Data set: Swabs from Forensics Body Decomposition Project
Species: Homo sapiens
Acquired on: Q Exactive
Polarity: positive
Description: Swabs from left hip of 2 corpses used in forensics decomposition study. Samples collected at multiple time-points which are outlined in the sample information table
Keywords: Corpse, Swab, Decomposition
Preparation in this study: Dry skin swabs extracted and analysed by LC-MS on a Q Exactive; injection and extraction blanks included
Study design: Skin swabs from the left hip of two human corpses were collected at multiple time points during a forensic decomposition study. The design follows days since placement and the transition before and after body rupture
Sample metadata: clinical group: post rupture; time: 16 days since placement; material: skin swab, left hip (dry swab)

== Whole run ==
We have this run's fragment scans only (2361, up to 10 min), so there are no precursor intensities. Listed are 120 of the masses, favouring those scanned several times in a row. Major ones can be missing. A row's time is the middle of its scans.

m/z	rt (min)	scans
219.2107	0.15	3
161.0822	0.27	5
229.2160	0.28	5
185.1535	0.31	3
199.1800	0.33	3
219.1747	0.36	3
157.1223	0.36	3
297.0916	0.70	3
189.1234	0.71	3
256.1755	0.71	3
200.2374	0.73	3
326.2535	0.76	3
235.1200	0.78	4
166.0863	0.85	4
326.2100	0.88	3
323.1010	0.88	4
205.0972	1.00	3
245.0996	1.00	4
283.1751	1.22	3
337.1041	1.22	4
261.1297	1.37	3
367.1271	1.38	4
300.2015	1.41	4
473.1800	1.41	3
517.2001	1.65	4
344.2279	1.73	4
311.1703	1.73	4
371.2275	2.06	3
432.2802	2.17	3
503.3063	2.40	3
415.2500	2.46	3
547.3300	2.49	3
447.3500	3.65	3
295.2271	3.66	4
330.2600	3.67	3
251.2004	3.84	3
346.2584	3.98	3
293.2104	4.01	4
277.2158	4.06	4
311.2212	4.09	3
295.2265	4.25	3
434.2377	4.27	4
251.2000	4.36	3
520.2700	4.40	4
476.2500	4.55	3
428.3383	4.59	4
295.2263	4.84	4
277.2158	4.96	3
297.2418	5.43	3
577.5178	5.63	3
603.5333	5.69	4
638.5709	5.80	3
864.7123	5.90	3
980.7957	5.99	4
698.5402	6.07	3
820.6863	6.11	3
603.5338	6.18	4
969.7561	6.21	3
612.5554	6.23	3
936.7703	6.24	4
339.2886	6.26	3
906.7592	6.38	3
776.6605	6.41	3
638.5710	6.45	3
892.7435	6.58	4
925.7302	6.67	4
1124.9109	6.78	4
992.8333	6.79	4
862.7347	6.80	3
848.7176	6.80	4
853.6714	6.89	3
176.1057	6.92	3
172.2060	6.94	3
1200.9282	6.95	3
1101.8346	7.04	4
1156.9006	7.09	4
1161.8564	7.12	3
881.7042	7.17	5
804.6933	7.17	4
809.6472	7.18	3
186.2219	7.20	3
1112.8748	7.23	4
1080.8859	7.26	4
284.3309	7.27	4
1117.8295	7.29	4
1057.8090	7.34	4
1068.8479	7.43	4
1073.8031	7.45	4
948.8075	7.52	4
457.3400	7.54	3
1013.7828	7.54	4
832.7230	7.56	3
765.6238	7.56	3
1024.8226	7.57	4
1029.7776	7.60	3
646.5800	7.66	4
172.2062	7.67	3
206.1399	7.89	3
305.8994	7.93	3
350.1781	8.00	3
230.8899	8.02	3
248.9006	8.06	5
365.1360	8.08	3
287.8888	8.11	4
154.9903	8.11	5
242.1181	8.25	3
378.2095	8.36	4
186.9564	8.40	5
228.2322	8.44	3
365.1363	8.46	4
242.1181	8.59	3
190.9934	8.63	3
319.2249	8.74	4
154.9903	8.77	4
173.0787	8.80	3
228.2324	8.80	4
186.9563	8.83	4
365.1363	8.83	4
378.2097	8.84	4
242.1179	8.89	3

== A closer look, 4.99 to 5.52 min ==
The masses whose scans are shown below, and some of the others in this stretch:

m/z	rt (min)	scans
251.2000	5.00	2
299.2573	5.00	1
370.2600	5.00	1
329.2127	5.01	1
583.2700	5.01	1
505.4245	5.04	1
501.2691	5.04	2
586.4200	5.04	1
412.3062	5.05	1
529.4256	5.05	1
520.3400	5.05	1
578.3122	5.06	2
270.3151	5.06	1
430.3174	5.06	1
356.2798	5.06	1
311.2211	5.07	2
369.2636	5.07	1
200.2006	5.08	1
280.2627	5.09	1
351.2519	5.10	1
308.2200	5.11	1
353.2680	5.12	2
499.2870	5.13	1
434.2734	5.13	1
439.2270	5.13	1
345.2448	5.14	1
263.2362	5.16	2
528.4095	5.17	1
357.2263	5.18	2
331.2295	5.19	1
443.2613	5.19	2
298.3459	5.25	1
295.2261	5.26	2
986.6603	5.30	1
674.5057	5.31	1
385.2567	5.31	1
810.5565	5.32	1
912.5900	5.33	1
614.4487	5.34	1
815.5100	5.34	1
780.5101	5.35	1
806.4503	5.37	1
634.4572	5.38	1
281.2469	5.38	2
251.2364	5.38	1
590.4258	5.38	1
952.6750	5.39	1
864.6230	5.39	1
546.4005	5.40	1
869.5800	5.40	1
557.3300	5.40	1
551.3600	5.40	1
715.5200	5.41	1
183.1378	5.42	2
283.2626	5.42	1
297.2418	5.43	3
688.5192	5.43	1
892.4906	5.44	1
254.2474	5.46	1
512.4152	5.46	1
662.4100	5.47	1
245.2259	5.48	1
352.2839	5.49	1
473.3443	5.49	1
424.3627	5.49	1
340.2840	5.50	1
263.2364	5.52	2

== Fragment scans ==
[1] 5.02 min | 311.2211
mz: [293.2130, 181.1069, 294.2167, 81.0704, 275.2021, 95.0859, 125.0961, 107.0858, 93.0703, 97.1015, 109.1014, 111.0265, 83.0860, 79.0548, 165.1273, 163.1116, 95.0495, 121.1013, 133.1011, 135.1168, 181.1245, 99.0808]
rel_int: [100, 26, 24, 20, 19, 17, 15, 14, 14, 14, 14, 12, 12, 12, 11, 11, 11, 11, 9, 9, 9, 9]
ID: Ion formula C18H31O4+; adduct and structure open. (p = 0.99).
Peak formulas, by exact mass: m/z 79.0548 C6H7+; m/z 81.0704 C6H9+; m/z 83.0860 C6H11+; m/z 93.0703 C7H9+; m/z 95.0495 C6H7O+; m/z 95.0859 C7H11+; m/z 97.1015 C7H13+; m/z 99.0808 C6H11O+; m/z 107.0858 C8H11+; m/z 109.1014 C8H13+; m/z 121.1013 C9H13+; m/z 125.0961 C8H13O+; m/z 135.1168 C10H15+; m/z 163.1116 C11H15O+; m/z 165.1273 C11H17O+; m/z 275.2021 C18H27O2+ (loss of 2 H2O); m/z 293.2130 C18H29O3+ (loss of H2O)

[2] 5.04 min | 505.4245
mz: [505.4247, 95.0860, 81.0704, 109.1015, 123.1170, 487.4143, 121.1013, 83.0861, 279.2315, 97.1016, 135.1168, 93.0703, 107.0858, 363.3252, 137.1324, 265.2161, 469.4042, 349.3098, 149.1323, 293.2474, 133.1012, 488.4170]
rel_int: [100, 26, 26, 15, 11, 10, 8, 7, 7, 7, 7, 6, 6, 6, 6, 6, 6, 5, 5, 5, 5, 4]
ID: Ion formula C32H57O4+; adduct and structure open. (p = 0.99).
Peak formulas, by exact mass: m/z 81.0704 C6H9+; m/z 83.0861 C6H11+; m/z 93.0703 C7H9+; m/z 95.0860 C7H11+; m/z 97.1016 C7H13+; m/z 107.0858 C8H11+; m/z 109.1015 C8H13+; m/z 121.1013 C9H13+; m/z 123.1170 C9H15+; m/z 135.1168 C10H15+; m/z 137.1324 C10H17+; m/z 149.1323 C11H17+; m/z 265.2161 C17H29O2+; m/z 279.2315 C18H31O2+; m/z 293.2474 C19H33O2+; m/z 349.3098 C23H41O2+; m/z 363.3252 C24H43O2+; m/z 469.4042 C32H53O2+ (loss of 2 H2O); m/z 487.4143 C32H55O3+ (loss of H2O); m/z 505.4247 C32H57O4+ precursor

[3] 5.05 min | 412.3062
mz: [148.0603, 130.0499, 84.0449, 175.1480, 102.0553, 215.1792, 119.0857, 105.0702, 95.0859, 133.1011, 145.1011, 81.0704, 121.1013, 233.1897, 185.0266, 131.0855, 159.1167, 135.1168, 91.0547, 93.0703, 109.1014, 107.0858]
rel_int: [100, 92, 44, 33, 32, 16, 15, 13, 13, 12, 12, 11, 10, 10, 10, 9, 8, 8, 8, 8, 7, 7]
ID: Tentative composition C23H42NO5+. This ion alone may not settle the call. (p = 0.68).
Peak formulas, by exact mass: m/z 81.0704 C6H9+; m/z 84.0449 C4H6NO+; m/z 91.0547 C7H7+; m/z 93.0703 C7H9+; m/z 95.0859 C7H11+; m/z 102.0553 C4H8NO2+; m/z 105.0702 C8H9+; m/z 107.0858 C8H11+; m/z 109.1014 C8H13+; m/z 119.0857 C9H11+; m/z 121.1013 C9H13+; m/z 130.0499 C5H8NO3+; m/z 131.0855 C10H11+; m/z 135.1168 C10H15+; m/z 145.1011 C11H13+; m/z 148.0603 C5H10NO4+; m/z 159.1167 C12H15+; m/z 175.1480 C13H19+; m/z 215.1792 C16H23+; m/z 233.1897 C16H25O+

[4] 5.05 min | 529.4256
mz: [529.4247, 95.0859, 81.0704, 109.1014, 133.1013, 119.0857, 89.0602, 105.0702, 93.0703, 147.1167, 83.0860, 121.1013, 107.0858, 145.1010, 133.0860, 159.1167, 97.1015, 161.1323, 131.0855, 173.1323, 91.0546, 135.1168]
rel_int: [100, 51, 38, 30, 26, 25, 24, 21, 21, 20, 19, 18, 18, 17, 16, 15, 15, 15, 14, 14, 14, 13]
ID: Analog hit: Panaxatriol | CC1(C)CCCC(C)(C2CCC3(C)C2C(O)CC2C4(C)CCC(O)C(C)(C)C4C(O)CC23C)O1 | [M+H-H2O]+ | delta +70.0419 | +C4H6O. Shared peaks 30, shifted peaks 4. Ion formula C34H57O4+. The formula is firmer than the structure.
Peak formulas, by exact mass: m/z 81.0704 C6H9+; m/z 83.0860 C6H11+; m/z 91.0546 C7H7+; m/z 93.0703 C7H9+; m/z 95.0859 C7H11+; m/z 105.0702 C8H9+; m/z 107.0858 C8H11+; m/z 109.1014 C8H13+; m/z 119.0857 C9H11+; m/z 121.1013 C9H13+; m/z 131.0855 C10H11+; m/z 135.1168 C10H15+; m/z 145.1010 C11H13+; m/z 147.1167 C11H15+; m/z 159.1167 C12H15+; m/z 161.1323 C12H17+; m/z 173.1323 C13H17+; m/z 529.4247 C34H57O4+ precursor

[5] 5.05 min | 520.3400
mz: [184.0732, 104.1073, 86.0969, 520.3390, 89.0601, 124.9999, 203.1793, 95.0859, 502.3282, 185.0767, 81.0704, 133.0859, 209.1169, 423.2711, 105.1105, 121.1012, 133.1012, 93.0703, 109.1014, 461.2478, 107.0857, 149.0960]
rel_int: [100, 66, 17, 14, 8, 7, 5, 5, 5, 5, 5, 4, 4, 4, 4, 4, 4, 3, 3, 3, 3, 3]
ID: Fragments are those of a lysophosphatidylcholine. Mass fits LPC 18:2, C26H50NO7P, as [M+H]+.
Peak formulas, by exact mass: m/z 81.0704 C6H9+; m/z 86.0969 C5H12N+; m/z 95.0859 C7H11+; m/z 104.1073 C5H14NO+; m/z 124.9999 C2H6O4P+; m/z 184.0732 C5H15NO4P+; m/z 203.1793 C15H23+; m/z 209.1169 C12H17O3+; m/z 502.3282 C26H49NO6P+ (loss of H2O); m/z 520.3390 C26H51NO7P+ precursor

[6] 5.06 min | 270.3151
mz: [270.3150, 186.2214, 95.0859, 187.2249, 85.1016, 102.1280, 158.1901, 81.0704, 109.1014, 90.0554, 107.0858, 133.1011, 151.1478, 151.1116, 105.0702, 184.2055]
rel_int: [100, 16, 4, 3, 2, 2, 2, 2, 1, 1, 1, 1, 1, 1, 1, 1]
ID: Ion formula C18H40N+; adduct and structure open. (p = 1.00). Likely class: Organonitrogen compounds.
Peak formulas, by exact mass: m/z 85.1016 C6H13+; m/z 102.1280 C6H16N+; m/z 158.1901 C10H24N+; m/z 186.2214 C12H28N+ (loss of C6H12); m/z 270.3150 C18H40N+ precursor

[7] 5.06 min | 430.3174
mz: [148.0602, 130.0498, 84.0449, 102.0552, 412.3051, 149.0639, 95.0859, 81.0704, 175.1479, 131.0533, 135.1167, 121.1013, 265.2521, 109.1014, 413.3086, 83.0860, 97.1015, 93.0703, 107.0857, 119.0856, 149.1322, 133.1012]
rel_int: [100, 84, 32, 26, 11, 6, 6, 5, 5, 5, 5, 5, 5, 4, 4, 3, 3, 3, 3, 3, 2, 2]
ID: [M+H]+ of C23H43NO6; a weak lead is 2-(12-hydroxyoctadecanoylamino)pentanedioic acid, CCCCCCC(O)CCCCCCCCCCC(=O)NC(CCC(=O)O)C(=O)O or something close to it. (p = 0.53). Likely class: Carboxylic acids and derivatives.
Structure candidates for C23H43NO6 [M+H]+, most likely first: 2-(12-hydroxyoctadecanoylamino)pentanedioic acid, CCCCCCC(O)CCCCCCCCCCC(=O)NC(CCC(=O)O)C(=O)O 33%; 3-hydroxyoctadecanoyl glutamic acid, CCCCCCCCCCCCCCCC(O)CC(=O)NC(CCC(=O)O)C(=O)O (in silico) 6%; something else 61%
Peak formulas, by exact mass: m/z 81.0704 C6H9+; m/z 84.0449 C4H6NO+; m/z 95.0859 C7H11+; m/z 102.0552 C4H8NO2+; m/z 121.1013 C9H13+; m/z 130.0498 C5H8NO3+; m/z 135.1167 C10H15+; m/z 148.0602 C5H10NO4+; m/z 175.1479 C13H19+; m/z 265.2521 C18H33O+; m/z 412.3051 C23H42NO5+ (loss of H2O)

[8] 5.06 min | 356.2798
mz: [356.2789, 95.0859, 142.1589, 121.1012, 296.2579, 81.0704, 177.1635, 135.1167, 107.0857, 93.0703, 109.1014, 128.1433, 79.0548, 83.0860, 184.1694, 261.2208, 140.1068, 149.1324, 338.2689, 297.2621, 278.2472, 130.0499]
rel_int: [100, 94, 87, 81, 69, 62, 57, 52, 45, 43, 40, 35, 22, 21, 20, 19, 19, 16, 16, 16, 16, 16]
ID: Ion formula C20H38NO4+; adduct and structure open. (p = 1.00).
Peak formulas, by exact mass: m/z 79.0548 C6H7+; m/z 81.0704 C6H9+; m/z 83.0860 C6H11+; m/z 93.0703 C7H9+; m/z 95.0859 C7H11+; m/z 107.0857 C8H11+; m/z 109.1014 C8H13+; m/z 121.1012 C9H13+; m/z 128.1433 C8H18N+; m/z 130.0499 C5H8NO3+; m/z 135.1167 C10H15+; m/z 140.1068 C8H14NO+; m/z 142.1589 C9H20N+; m/z 149.1324 C11H17+; m/z 177.1635 C13H21+; m/z 184.1694 C11H22NO+; m/z 261.2208 C18H29O+; m/z 278.2472 C18H32NO+ (loss of C2H6O3); m/z 296.2579 C18H34NO2+ (loss of C2H4O2); m/z 338.2689 C20H36NO3+ (loss of H2O); m/z 356.2789 C20H38NO4+ precursor

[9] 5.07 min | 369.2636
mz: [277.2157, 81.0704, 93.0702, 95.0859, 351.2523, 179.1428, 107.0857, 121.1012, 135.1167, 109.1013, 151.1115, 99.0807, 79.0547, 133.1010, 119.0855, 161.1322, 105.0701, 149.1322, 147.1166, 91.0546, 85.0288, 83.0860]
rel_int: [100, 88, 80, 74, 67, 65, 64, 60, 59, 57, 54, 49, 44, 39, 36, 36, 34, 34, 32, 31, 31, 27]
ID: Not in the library, but it fragments like MG 18:2 offset by +13.9793 = +O -H2. 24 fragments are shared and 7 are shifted. Ion C21H37O5+, neutral C21H36O5. Probably CH2 oxidized to a carbonyl; the site is not known. The formula is firmer than the structure.
Peak formulas, by exact mass: m/z 79.0547 C6H7+; m/z 81.0704 C6H9+; m/z 83.0860 C6H11+; m/z 91.0546 C7H7+; m/z 93.0702 C7H9+; m/z 95.0859 C7H11+; m/z 99.0807 C6H11O+; m/z 105.0701 C8H9+; m/z 107.0857 C8H11+; m/z 109.1013 C8H13+; m/z 119.0855 C9H11+; m/z 121.1012 C9H13+; m/z 135.1167 C10H15+; m/z 147.1166 C11H15+; m/z 149.1322 C11H17+; m/z 151.1115 C10H15O+; m/z 161.1322 C12H17+; m/z 179.1428 C12H19O+; m/z 277.2157 C18H29O2+ (loss of C3H8O3); m/z 351.2523 C21H35O4+ (loss of H2O)

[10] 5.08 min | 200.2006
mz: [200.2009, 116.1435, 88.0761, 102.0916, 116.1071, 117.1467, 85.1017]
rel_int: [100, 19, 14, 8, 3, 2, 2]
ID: Ion C12H26NO+, likely [M+H]+ of C12H25NO; structure open. (p = 0.98).
Structure candidates for C12H25NO [M+H]+, most likely first: Dodecanamide, CCCCCCCCCCCC(N)=O 19%; N-heptyl-3-methylbutanamide, CCCCCCCNC(=O)CC(C)C 10%; N-heptylpentanamide, CCCCCCCNC(=O)CCCC 5%; something else 66%
Peak formulas, by exact mass: m/z 85.1017 C6H13+; m/z 88.0761 C4H10NO+; m/z 102.0916 C5H12NO+ (loss of C7H14); m/z 116.1071 C6H14NO+ (loss of C6H12); m/z 116.1435 C7H18N+ (loss of C5H8O); m/z 200.2009 C12H26NO+ precursor

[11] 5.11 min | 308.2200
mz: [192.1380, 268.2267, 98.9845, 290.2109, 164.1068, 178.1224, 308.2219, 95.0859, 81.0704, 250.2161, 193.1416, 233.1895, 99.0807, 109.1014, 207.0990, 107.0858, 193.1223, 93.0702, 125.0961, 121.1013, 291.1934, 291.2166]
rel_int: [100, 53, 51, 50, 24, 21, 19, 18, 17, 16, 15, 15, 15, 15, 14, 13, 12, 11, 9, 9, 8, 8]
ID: Ion C18H30NO3+, likely [M+H]+ of C18H29NO3; structure open. This scan alone may not settle the call. (p = 0.75).
Structure candidates for C18H29NO3 [M+H]+, most likely first: CCCCCc1ccc(C(=O)CCCCCCCC(=O)O)[nH]1 (in silico) 11%; something else 89%
Peak formulas, by exact mass: m/z 81.0704 C6H9+; m/z 93.0702 C7H9+; m/z 95.0859 C7H11+; m/z 99.0807 C6H11O+; m/z 107.0858 C8H11+; m/z 109.1014 C8H13+; m/z 121.1013 C9H13+; m/z 125.0961 C8H13O+; m/z 164.1068 C10H14NO+; m/z 178.1224 C11H16NO+; m/z 192.1380 C12H18NO+; m/z 193.1223 C12H17O2+; m/z 233.1895 C16H25O+ (loss of C2H5NO2); m/z 250.2161 C16H28NO+ (loss of C2H2O2); m/z 290.2109 C18H28NO2+ (loss of H2O); m/z 308.2219 C18H30NO3+ precursor

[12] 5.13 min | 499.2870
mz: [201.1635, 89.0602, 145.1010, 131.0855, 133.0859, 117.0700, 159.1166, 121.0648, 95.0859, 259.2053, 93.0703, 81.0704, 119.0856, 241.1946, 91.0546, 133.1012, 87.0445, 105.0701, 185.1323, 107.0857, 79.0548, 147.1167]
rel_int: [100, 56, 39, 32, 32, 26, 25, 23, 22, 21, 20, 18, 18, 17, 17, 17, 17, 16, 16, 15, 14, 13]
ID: Fragments with one fitting formula: 159.1166 C12H15+, 147.1167 C11H15+, 145.1010 C11H13+, 131.0855 C10H11+, 119.0856 C9H11+, 117.0700 C9H9+, 107.0857 C8H11+, 105.0701 C8H9+, 95.0859 C7H11+, 93.0703 C7H9+, 91.0546 C7H7+, 89.0602 C4H9O2+, 87.0445 C4H7O2+, 81.0704 C6H9+, 79.0548 C6H7+. Often a marker: 91.0546 (benzyl or tropylium), 89.0602 (polyethylene glycol unit); isomers are possible. Tentative formulas, best first: C26H43O9+ 0.24.

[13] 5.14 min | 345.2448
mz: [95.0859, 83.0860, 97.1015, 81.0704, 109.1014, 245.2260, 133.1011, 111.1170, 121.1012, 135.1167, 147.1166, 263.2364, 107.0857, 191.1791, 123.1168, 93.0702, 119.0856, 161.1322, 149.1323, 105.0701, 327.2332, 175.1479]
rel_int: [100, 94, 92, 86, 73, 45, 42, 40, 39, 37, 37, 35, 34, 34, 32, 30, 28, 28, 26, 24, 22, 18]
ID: Tentative formulas, best first: C19H37O3S+ 0.69. If C19H37O3S+: assigned product ions: 263.2364 C18H31O+, 245.2260 C18H29+, 191.1791 C14H23+, 175.1479 C13H19+, 161.1322 C12H17+, 149.1323 C11H17+, 147.1166 C11H15+, 135.1167 C10H15+, 123.1168 C9H15+, 121.1012 C9H13+, 119.0856 C9H11+, 111.1170 C8H15+, 109.1014 C8H13+, 107.0857 C8H11+, 105.0701 C8H9+, 97.1015 C7H13+, 95.0859 C7H11+, 93.0702 C7H9+, 83.0860 C6H11+, 81.0704 C6H9+.

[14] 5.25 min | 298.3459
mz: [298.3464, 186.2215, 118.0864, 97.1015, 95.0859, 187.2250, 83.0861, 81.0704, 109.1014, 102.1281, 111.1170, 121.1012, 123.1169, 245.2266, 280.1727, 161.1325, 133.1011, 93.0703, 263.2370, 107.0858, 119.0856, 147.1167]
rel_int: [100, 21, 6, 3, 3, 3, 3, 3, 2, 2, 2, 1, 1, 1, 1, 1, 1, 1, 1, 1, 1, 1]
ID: Ion formula C20H44N+; adduct and structure open. (p = 0.98). Likely class: Organonitrogen compounds.
Peak formulas, by exact mass: m/z 83.0861 C6H11+; m/z 97.1015 C7H13+; m/z 102.1281 C6H16N+; m/z 111.1170 C8H15+; m/z 186.2215 C12H28N+; m/z 298.3464 C20H44N+ precursor

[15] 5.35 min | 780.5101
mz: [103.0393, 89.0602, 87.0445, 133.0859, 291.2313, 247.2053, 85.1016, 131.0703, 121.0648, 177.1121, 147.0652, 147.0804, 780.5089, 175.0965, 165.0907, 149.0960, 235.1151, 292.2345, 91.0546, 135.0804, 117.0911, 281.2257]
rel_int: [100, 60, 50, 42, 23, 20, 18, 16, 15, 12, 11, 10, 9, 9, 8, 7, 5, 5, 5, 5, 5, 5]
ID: [M+NH4]+ of C39H70O14; a weak lead is CCCCCCCCCc1ccc(OCCOCCOCCOCCOCCOCCOCCOCCOCCOCCOCCOCC(=O)O)cc1 or something close to it. (p = 0.52). Likely class: Phenol ethers.
Structure candidates for C39H70O14 [M+NH4]+, most likely first: CCCCCCCCCc1ccc(OCCOCCOCCOCCOCCOCCOCCOCCOCCOCCOCCOCC(=O)O)cc1 43%; CCC(C)CCC(CC)c1ccc(OCCOCCOCCOCCOCCOCCOCCOCCOCCOCCOCCOCC(=O)O)cc1 6%; something else 51%
Peak formulas, by exact mass: m/z 85.1016 C6H13+; m/z 87.0445 C4H7O2+; m/z 89.0602 C4H9O2+; m/z 91.0546 C7H7+; m/z 103.0393 C4H7O3+; m/z 117.0911 C6H13O2+; m/z 121.0648 C8H9O+; m/z 131.0703 C6H11O3+; m/z 135.0804 C9H11O+; m/z 147.0652 C6H11O4+; m/z 147.0804 C10H11O+; m/z 149.0960 C10H13O+; m/z 165.0907 C10H13O2+; m/z 175.0965 C8H15O4+; m/z 177.1121 C8H17O4+; m/z 247.2053 C17H27O+; m/z 281.2257 C21H29+; m/z 291.2313 C19H31O2+; m/z 780.5089 C39H74NO14+ precursor

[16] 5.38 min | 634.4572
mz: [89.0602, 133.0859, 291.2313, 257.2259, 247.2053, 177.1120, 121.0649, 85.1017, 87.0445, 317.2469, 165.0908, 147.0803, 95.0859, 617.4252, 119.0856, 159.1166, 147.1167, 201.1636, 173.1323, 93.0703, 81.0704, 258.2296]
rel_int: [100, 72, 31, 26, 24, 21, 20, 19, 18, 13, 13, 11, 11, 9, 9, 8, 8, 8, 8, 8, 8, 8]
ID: Fragments with one fitting formula: 173.1323 C13H17+, 159.1166 C12H15+, 147.1167 C11H15+, 119.0856 C9H11+, 95.0859 C7H11+, 93.0703 C7H9+, 89.0602 C4H9O2+, 87.0445 C4H7O2+, 85.1017 C6H13+, 81.0704 C6H9+. Often a marker: 89.0602 (polyethylene glycol unit); isomers are possible.

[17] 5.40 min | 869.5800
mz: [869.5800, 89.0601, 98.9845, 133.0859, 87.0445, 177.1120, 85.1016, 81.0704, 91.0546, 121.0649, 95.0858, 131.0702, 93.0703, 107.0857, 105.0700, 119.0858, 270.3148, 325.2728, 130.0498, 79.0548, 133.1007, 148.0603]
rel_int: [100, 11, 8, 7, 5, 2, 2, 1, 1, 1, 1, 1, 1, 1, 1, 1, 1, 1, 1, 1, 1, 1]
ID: Ion C42H86NaO16+, likely [M+Na]+ of C42H86O16; structure open. (p = 0.85). Likely class: Organooxygen compounds. This ion alone may not settle the call.
Peak formulas, by exact mass: m/z 79.0548 C6H7+; m/z 81.0704 C6H9+; m/z 85.1016 C6H13+; m/z 87.0445 C4H7O2+; m/z 89.0601 C4H9O2+; m/z 91.0546 C7H7+; m/z 93.0703 C7H9+; m/z 95.0858 C7H11+; m/z 105.0700 C8H9+; m/z 107.0857 C8H11+; m/z 119.0858 C9H11+; m/z 121.0649 C8H9O+; m/z 131.0702 C6H11O3+; m/z 177.1120 C8H17O4+; m/z 869.5800 C42H86NaO16+ precursor

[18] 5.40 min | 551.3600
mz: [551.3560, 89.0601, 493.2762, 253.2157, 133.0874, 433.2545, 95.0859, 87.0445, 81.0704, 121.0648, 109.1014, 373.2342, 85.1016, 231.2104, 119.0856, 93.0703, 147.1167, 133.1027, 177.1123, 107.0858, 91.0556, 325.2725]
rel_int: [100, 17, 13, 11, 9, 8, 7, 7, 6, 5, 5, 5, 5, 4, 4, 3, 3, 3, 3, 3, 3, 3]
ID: Fragments with one fitting formula: 147.1167 C11H15+, 119.0856 C9H11+, 109.1014 C8H13+, 107.0858 C8H11+, 95.0859 C7H11+, 93.0703 C7H9+, 89.0601 C4H9O2+, 87.0445 C4H7O2+, 85.1016 C6H13+, 81.0704 C6H9+. Often a marker: 89.0601 (polyethylene glycol unit); isomers are possible.

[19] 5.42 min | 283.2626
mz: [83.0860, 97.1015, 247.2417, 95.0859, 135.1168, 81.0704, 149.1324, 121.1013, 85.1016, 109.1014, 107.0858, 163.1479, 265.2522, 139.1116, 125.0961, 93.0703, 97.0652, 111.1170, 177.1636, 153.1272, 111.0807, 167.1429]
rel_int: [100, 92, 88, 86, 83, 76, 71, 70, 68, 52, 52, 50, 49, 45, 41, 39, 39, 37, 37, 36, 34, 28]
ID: Ion formula C18H35O2+; adduct and structure open. (p = 1.00).
Peak formulas, by exact mass: m/z 81.0704 C6H9+; m/z 83.0860 C6H11+; m/z 85.1016 C6H13+; m/z 93.0703 C7H9+; m/z 95.0859 C7H11+; m/z 97.0652 C6H9O+; m/z 97.1015 C7H13+; m/z 107.0858 C8H11+; m/z 109.1014 C8H13+; m/z 111.0807 C7H11O+; m/z 111.1170 C8H15+; m/z 121.1013 C9H13+; m/z 125.0961 C8H13O+; m/z 135.1168 C10H15+; m/z 139.1116 C9H15O+; m/z 149.1324 C11H17+; m/z 153.1272 C10H17O+; m/z 167.1429 C11H19O+; m/z 247.2417 C18H31+ (loss of 2 H2O); m/z 265.2522 C18H33O+ (loss of H2O)

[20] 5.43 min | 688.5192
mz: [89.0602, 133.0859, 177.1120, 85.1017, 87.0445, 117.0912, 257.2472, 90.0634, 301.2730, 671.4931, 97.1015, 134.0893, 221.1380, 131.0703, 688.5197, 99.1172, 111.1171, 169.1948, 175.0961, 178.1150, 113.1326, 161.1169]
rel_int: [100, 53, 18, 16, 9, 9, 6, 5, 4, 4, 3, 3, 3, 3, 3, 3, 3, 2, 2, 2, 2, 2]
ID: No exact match. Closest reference: Polidocanol, CCCCCCCCCCCCOCCOCCOCCOCCOCCOCCOCCOCCOCCO ([M+NH4]+ 600.4681), shifted by +88.0524 (+C4H8O2). (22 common, 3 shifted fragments) Formula C34H70O12, [M+NH4]+. The link is tentative.
Peak formulas, by exact mass: m/z 85.1017 C6H13+; m/z 87.0445 C4H7O2+; m/z 89.0602 C4H9O2+; m/z 97.1015 C7H13+; m/z 99.1172 C7H15+; m/z 111.1171 C8H15+; m/z 113.1326 C8H17+; m/z 117.0912 C6H13O2+; m/z 131.0703 C6H11O3+; m/z 161.1169 C8H17O3+; m/z 169.1948 C12H25+; m/z 175.0961 C8H15O4+; m/z 177.1120 C8H17O4+; m/z 221.1380 C10H21O5+; m/z 257.2472 C16H33O2+; m/z 301.2730 C18H37O3+; m/z 671.4931 C34H71O12+ (loss of NH3); m/z 688.5197 C34H74NO12+ precursor

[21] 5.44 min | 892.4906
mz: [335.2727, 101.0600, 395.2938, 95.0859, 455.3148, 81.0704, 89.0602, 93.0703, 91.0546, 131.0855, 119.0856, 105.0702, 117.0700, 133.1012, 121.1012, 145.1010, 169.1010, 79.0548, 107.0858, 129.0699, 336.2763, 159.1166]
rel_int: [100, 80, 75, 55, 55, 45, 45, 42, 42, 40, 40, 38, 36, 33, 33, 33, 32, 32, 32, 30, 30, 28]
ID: Fragments with one fitting formula: 169.1010 C13H13+, 159.1166 C12H15+, 145.1010 C11H13+, 131.0855 C10H11+, 129.0699 C10H9+, 121.1012 C9H13+, 119.0856 C9H11+, 117.0700 C9H9+, 107.0858 C8H11+, 105.0702 C8H9+, 101.0600 C5H9O2+, 95.0859 C7H11+, 93.0703 C7H9+, 91.0546 C7H7+, 89.0602 C4H9O2+, 81.0704 C6H9+, 79.0548 C6H7+. Often a marker: 91.0546 (benzyl or tropylium), 89.0602 (polyethylene glycol unit); isomers are possible.

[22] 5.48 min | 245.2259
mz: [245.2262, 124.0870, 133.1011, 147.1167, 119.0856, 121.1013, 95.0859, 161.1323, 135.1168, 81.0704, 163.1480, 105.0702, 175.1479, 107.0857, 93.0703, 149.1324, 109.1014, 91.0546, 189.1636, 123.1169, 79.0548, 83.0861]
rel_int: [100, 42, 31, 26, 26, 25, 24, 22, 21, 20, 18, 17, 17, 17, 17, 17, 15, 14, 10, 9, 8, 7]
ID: Ion formula C18H29+; adduct and structure open. Possibly formed in the source. (p = 1.00).
Peak formulas, by exact mass: m/z 79.0548 C6H7+; m/z 81.0704 C6H9+; m/z 83.0861 C6H11+; m/z 91.0546 C7H7+; m/z 93.0703 C7H9+; m/z 95.0859 C7H11+; m/z 105.0702 C8H9+; m/z 107.0857 C8H11+; m/z 109.1014 C8H13+; m/z 119.0856 C9H11+; m/z 121.1013 C9H13+; m/z 123.1169 C9H15+; m/z 135.1168 C10H15+; m/z 147.1167 C11H15+ (loss of C7H14); m/z 149.1324 C11H17+ (loss of C7H12); m/z 161.1323 C12H17+ (loss of C6H12); m/z 163.1480 C12H19+ (loss of C6H10); m/z 175.1479 C13H19+ (loss of C5H10); m/z 189.1636 C14H21+ (loss of C4H8); m/z 245.2262 C18H29+ precursor

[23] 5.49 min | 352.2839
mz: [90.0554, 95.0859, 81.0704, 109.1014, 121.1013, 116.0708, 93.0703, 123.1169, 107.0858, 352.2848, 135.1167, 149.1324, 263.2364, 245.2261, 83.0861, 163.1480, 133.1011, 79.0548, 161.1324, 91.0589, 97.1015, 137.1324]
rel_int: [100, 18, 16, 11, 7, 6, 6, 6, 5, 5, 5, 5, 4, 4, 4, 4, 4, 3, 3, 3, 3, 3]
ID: Tentatively the lipid FA 18:2 amide of alanine (C21H37NO3, [M+H]+). (p = 0.62).
Peak formulas, by exact mass: m/z 81.0704 C6H9+; m/z 90.0554 C3H8NO2+; m/z 93.0703 C7H9+; m/z 95.0859 C7H11+; m/z 107.0858 C8H11+; m/z 109.1014 C8H13+; m/z 116.0708 C5H10NO2+; m/z 121.1013 C9H13+; m/z 123.1169 C9H15+; m/z 135.1167 C10H15+; m/z 149.1324 C11H17+; m/z 245.2261 C18H29+; m/z 263.2364 C18H31O+ (loss of C3H7NO2); m/z 352.2848 C21H38NO3+ precursor

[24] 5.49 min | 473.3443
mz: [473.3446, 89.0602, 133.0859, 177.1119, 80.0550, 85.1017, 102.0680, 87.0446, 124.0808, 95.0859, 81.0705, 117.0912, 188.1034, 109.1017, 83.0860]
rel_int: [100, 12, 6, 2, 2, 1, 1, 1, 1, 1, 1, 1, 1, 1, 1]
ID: [M+Na]+ of C24H50O7; a weak lead is Hexaethylene glycol monododecyl ether, CCCCCCCCCCCCOCCOCCOCCOCCOCCOCCO or something close to it. (p = 0.50). Likely class: Organooxygen compounds.
Peak formulas, by exact mass: m/z 81.0705 C6H9+; m/z 83.0860 C6H11+; m/z 85.1017 C6H13+; m/z 87.0446 C4H7O2+; m/z 95.0859 C7H11+; m/z 109.1017 C8H13+; m/z 117.0912 C6H13O2+; m/z 473.3446 C24H50NaO7+ precursor

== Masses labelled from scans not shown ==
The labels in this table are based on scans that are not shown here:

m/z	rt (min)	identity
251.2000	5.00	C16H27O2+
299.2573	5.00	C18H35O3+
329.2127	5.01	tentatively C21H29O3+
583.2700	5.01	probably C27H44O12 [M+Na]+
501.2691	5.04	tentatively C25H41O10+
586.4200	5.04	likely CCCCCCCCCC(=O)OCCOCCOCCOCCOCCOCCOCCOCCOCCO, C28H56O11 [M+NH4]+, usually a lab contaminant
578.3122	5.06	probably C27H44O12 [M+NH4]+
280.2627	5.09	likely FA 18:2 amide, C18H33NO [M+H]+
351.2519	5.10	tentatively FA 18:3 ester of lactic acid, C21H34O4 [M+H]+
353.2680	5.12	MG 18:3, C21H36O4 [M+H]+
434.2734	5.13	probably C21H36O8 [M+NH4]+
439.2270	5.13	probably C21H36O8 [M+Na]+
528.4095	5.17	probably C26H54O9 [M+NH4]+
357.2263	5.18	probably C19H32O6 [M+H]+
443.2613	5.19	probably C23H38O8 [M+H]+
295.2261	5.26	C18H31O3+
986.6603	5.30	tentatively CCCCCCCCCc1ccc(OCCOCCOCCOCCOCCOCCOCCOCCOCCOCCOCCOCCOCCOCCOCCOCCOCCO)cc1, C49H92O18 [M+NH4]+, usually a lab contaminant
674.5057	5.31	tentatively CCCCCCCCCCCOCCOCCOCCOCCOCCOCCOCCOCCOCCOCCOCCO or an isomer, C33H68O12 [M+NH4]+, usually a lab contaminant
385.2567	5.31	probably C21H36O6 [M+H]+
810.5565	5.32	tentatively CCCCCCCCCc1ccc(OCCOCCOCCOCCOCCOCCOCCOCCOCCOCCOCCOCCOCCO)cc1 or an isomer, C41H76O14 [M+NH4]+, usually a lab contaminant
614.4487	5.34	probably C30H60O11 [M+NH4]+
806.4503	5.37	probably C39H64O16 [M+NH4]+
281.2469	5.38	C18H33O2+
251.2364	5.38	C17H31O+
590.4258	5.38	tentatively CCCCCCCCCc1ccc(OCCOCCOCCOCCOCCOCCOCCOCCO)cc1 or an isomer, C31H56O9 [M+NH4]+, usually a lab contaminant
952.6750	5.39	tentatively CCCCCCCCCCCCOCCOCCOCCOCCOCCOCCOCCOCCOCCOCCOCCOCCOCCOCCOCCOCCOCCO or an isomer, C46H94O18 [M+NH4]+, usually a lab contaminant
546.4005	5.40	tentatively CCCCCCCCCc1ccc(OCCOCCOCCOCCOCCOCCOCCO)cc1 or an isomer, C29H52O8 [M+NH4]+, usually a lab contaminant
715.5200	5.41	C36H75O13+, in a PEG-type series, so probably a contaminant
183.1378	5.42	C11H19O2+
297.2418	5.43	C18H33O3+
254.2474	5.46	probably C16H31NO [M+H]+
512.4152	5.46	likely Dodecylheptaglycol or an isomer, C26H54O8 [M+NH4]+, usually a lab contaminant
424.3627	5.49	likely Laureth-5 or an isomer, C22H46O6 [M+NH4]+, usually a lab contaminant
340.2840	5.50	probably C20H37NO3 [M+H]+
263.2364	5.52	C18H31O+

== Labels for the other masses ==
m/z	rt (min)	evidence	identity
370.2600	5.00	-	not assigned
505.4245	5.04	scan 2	C32H57O4+
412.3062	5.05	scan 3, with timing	probably [M+H-H2O]+ of the molecule that gives 430.3174 (C23H43NO6)
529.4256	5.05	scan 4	C34H57O4+
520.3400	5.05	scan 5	LPC 18:2, C26H50NO7P [M+H]+
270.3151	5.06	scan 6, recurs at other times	C18H40N+ (perhaps background, or a peak's tail)
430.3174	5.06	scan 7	tentatively 2-(12-hydroxyoctadecanoylamino)pentanedioic acid or an isomer, C23H43NO6 [M+H]+
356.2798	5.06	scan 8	C20H38NO4+
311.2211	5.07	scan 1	C18H31O4+
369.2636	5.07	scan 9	C21H37O5+
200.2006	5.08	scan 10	probably C12H25NO [M+H]+
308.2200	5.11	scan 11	probably C18H29NO3 [M+H]+
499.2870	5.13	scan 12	not assigned
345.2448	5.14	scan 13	not assigned
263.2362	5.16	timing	probably [M+H-NH3]+ of the molecule that gives 280.2627 (likely FA 18:2 amide)
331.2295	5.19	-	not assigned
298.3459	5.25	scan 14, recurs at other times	C20H44N+ (perhaps background, or a peak's tail)
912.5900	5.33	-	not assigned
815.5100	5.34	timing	probably [M+Na]+ of the molecule that gives 810.5565 (C41H76O14), usually a lab contaminant
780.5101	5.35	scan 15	tentatively CCCCCCCCCc1ccc(OCCOCCOCCOCCOCCOCCOCCOCCOCCOCCOCCOCC(=O)O)cc1 or an isomer, C39H70O14 [M+NH4]+, usually a lab contaminant
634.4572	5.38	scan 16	not assigned
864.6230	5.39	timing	probably [M+NH4]+ of the molecule that gives 869.5800 (C42H86O16)
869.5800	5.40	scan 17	probably C42H86O16 [M+Na]+
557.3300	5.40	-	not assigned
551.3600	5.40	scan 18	not assigned
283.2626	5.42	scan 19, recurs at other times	C18H35O2+ (perhaps background, or a peak's tail)
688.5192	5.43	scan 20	probably C34H70O12 [M+NH4]+, in a PEG-type series, so probably a contaminant
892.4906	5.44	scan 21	not assigned
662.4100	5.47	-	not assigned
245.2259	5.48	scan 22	C18H29+
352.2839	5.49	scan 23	tentatively FA 18:2 amide of alanine, C21H37NO3 [M+H]+
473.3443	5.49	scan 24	tentatively Hexaethylene glycol monododecyl ether or an isomer, C24H50O7 [M+Na]+, usually a lab contaminant

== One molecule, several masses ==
- At 5.06 min, 2 masses probably come from one molecule, tentatively 2-(12-hydroxyoctadecanoylamino)pentanedioic acid or an isomer (C23H43NO6): 430.3174 [M+H]+ and 412.3062 [M+H-H2O]+.
- At 5.09 min, 2 masses probably come from one molecule, likely FA 18:2 amide (C18H33NO): 280.2627 [M+H]+ and 263.2362 [M+H-NH3]+.
- At 5.32 min, 2 masses probably come from one molecule, tentatively CCCCCCCCCc1ccc(OCCOCCOCCOCCOCCOCCOCCOCCOCCOCCOCCOCCOCCO)cc1 or an isomer (C41H76O14), usually a lab contaminant: 810.5565 [M+NH4]+ and 815.5100 [M+Na]+.
- At 5.40 min, 2 masses probably come from one molecule, C42H86O16: 869.5800 [M+Na]+ and 864.6230 [M+NH4]+.